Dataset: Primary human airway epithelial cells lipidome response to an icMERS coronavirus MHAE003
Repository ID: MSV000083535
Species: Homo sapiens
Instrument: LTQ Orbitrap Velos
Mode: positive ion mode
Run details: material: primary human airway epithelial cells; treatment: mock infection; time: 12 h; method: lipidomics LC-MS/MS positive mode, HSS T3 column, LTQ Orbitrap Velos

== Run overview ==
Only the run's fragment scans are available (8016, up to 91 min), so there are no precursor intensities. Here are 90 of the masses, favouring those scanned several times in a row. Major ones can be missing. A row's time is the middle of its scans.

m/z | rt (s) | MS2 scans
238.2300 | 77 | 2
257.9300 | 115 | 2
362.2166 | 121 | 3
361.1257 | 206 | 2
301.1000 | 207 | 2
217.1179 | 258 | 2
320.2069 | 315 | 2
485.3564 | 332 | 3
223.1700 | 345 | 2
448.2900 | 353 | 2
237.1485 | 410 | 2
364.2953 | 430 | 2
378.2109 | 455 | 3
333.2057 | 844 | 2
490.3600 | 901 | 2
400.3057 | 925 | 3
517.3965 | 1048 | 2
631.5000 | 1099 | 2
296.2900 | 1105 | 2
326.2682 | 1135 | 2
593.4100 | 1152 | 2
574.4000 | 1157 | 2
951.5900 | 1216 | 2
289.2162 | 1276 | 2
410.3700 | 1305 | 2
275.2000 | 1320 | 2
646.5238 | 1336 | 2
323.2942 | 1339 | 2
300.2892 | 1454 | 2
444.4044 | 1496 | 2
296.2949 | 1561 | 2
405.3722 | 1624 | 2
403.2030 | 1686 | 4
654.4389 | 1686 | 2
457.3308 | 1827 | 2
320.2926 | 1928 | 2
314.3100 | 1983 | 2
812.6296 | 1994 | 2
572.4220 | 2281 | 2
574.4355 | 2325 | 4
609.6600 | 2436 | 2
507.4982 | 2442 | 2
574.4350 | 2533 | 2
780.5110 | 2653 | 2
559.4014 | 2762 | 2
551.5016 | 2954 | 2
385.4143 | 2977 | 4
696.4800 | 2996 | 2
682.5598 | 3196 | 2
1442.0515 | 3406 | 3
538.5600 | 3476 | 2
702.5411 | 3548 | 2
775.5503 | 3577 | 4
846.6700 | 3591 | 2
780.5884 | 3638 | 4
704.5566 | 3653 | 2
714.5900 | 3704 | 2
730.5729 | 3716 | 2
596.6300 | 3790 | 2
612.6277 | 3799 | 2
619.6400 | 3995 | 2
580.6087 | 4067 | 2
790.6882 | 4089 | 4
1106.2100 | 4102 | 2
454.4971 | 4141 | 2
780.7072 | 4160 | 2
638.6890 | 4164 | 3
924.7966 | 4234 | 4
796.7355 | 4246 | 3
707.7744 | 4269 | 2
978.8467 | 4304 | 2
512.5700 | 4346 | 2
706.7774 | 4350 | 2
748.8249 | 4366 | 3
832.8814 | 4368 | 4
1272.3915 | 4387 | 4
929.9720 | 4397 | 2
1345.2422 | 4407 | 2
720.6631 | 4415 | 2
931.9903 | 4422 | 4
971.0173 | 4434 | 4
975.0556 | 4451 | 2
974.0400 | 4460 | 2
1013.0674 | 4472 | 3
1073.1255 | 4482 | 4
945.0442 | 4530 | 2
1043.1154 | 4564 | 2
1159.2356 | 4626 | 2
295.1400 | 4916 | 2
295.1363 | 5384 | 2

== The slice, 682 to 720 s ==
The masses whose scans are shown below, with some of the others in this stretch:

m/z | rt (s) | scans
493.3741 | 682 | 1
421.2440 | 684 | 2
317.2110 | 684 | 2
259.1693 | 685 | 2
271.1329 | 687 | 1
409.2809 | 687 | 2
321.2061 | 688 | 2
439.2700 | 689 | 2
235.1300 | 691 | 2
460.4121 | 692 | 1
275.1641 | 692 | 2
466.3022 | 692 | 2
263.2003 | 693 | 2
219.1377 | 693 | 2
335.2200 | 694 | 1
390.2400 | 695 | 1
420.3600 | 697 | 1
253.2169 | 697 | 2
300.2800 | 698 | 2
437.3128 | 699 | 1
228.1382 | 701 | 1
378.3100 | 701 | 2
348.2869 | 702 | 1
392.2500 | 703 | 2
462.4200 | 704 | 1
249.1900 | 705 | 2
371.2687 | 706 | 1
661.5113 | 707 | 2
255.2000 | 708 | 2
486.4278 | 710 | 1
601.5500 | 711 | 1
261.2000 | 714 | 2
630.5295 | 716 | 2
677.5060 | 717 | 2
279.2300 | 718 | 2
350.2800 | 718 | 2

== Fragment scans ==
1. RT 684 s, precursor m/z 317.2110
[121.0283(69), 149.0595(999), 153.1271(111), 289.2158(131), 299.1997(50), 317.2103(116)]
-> Composition C20H29O3+; not identified further. (p = 0.99)

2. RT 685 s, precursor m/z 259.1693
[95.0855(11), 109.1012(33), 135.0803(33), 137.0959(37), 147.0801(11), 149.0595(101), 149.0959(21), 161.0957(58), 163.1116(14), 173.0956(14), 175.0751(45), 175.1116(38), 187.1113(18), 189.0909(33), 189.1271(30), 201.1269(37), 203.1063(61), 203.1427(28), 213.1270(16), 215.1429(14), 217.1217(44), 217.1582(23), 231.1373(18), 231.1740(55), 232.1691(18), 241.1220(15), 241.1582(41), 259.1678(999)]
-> Best ion formula, uncertain: C17H23O2+. This ion alone may not settle the call. (p = 0.77)

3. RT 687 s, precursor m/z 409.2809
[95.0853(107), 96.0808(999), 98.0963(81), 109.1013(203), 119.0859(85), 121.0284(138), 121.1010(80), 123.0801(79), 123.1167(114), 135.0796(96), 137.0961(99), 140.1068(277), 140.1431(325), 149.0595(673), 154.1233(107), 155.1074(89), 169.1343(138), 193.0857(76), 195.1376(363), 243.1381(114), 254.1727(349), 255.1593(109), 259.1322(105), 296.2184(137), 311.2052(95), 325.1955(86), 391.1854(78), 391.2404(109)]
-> Small ions: 169.1343 C9H17N2O+, 140.1431 C9H18N+, 123.1167 C9H15+, 109.1013 C8H13+, 96.0808 C6H10N+.

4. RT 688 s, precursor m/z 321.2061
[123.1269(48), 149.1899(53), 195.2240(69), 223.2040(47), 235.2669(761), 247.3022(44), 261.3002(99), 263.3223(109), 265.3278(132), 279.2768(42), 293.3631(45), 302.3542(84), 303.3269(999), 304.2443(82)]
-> Best ion formula, uncertain: C19H29O4+. A better scan would help confirm this. Much of the strong signal is not assigned to this ion.

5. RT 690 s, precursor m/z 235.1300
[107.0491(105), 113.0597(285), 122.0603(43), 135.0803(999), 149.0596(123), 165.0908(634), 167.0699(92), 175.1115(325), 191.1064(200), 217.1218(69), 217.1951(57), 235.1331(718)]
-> Assigned product ions: 191.1064 C12H15O2+, 175.1115 C12H15O+, 165.0908 C10H13O2+, 149.0596 C9H9O2+, 135.0803 C9H11O+, 113.0597 C6H9O2+. Likely formula C14H18O3 ([M+H]+, ion C14H19O3+). (p = 0.84)

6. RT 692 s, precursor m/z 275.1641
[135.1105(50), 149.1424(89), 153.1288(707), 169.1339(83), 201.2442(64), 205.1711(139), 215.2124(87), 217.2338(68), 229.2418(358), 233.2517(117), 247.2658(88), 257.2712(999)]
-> Composition C17H23O3+; not identified further. A better scan would help confirm this. Much of the strong signal is not assigned to this ion.

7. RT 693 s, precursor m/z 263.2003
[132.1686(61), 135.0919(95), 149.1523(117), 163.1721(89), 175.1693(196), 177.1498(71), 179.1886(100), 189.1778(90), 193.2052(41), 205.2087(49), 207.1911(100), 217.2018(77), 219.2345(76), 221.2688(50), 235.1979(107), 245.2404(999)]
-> Best ion formula, uncertain: C17H27O2+. A better scan would help confirm this. Much of the strong signal is not assigned to this ion.

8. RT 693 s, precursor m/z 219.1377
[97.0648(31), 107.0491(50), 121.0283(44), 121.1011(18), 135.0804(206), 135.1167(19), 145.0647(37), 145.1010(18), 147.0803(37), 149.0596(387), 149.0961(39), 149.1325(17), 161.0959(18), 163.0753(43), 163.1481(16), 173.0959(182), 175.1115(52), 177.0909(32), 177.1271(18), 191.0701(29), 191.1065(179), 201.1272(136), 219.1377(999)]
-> Composition C14H19O2+; not identified further. (p = 1.00)

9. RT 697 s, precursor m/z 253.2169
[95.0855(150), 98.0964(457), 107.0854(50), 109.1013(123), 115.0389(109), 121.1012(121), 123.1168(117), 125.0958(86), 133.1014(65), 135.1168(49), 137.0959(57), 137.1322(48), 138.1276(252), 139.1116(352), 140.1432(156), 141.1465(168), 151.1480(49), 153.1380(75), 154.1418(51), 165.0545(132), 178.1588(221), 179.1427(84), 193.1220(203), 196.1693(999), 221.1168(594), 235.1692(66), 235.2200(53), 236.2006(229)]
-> Small ions: 123.1168 C9H15+, 121.1012 C9H13+, 109.1013 C8H13+, 95.0855 C7H11+.

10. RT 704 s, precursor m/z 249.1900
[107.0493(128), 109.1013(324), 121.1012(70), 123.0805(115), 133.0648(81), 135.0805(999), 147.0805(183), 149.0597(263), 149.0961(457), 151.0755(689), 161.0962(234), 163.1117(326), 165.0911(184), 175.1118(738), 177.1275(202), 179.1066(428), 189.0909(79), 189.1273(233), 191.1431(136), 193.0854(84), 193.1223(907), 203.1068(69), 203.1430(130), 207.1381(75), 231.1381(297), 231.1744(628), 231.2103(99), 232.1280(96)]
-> No annotation.

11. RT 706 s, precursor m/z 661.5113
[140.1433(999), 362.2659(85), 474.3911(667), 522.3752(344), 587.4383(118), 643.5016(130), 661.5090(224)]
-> Reads as inorganic or metal-containing ion. A better scan would help confirm this. (p = 0.72)

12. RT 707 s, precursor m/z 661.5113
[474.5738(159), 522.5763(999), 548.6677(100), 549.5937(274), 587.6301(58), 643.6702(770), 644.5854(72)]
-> Reads as inorganic or metal-containing ion. A better scan would help confirm this. (p = 0.74)

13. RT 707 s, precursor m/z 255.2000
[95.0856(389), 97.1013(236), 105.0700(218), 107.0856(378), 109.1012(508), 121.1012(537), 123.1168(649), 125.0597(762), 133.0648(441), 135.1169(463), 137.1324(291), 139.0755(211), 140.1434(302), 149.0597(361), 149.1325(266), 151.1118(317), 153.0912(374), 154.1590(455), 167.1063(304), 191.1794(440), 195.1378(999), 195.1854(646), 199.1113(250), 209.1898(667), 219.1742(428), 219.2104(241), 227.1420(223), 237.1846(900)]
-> Not annotated.

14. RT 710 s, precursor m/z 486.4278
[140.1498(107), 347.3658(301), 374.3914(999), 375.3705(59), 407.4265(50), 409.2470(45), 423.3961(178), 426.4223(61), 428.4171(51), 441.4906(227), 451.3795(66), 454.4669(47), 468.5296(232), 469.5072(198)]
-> Ranked ion formulas (unconfirmed): C32H56NO2+, score 0.49.

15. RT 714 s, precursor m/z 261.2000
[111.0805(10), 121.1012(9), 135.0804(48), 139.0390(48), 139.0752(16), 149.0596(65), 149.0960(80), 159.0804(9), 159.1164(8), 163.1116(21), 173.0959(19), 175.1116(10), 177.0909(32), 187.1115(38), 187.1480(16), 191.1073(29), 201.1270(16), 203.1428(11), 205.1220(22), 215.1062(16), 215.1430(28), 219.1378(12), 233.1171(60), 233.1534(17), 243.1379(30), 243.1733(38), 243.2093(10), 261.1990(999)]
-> Not annotated.

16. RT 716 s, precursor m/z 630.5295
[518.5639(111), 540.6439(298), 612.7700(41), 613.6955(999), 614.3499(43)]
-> Reads as inorganic or metal-containing ion. A better scan would help confirm this. (p = 0.78)

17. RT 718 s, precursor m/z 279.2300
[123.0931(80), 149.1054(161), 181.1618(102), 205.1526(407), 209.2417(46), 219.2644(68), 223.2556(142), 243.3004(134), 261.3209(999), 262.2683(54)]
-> Best ion formula, uncertain: C18H31O2+. A better scan would help confirm this. Much of the strong signal is not assigned to this ion.

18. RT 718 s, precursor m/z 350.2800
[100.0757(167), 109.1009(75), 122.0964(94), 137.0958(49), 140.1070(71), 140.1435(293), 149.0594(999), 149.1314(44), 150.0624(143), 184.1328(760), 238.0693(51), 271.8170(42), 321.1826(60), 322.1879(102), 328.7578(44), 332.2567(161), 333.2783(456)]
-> Small ions: 140.1435 C9H18N+, 122.0964 C8H12N+, 109.1009 C8H13+.

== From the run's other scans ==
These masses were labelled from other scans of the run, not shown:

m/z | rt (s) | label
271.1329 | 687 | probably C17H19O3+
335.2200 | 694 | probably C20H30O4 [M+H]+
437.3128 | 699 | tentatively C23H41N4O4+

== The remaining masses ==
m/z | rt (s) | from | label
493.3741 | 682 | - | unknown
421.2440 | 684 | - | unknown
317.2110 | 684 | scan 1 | C20H29O3+
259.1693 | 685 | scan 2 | tentatively C17H23O2+
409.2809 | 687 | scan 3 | unknown
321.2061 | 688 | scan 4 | tentatively C19H29O4+ (the spectrum may be mixed)
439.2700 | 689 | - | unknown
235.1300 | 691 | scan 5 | probably C14H18O3 [M+H]+
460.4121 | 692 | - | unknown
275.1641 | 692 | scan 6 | probably C17H23O3+ (the spectrum may be mixed)
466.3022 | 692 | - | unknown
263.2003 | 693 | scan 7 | tentatively C17H27O2+ (the spectrum may be mixed)
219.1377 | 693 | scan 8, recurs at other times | C14H19O2+ (perhaps background, or a peak's tail)
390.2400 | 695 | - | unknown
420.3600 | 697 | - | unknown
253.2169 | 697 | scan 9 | unknown
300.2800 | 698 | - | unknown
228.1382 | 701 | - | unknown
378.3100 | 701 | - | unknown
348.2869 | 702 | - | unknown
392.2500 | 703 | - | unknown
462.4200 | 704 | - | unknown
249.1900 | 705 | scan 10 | unknown
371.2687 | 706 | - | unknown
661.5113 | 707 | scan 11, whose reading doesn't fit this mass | unknown
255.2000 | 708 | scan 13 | unknown
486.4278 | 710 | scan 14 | unknown
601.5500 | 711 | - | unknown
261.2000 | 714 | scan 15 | unknown
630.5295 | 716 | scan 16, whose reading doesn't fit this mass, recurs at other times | unknown (perhaps background, or a peak's tail)
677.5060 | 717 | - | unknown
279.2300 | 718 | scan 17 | tentatively C18H31O2+ (the spectrum may be mixed)
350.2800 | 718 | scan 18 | unknown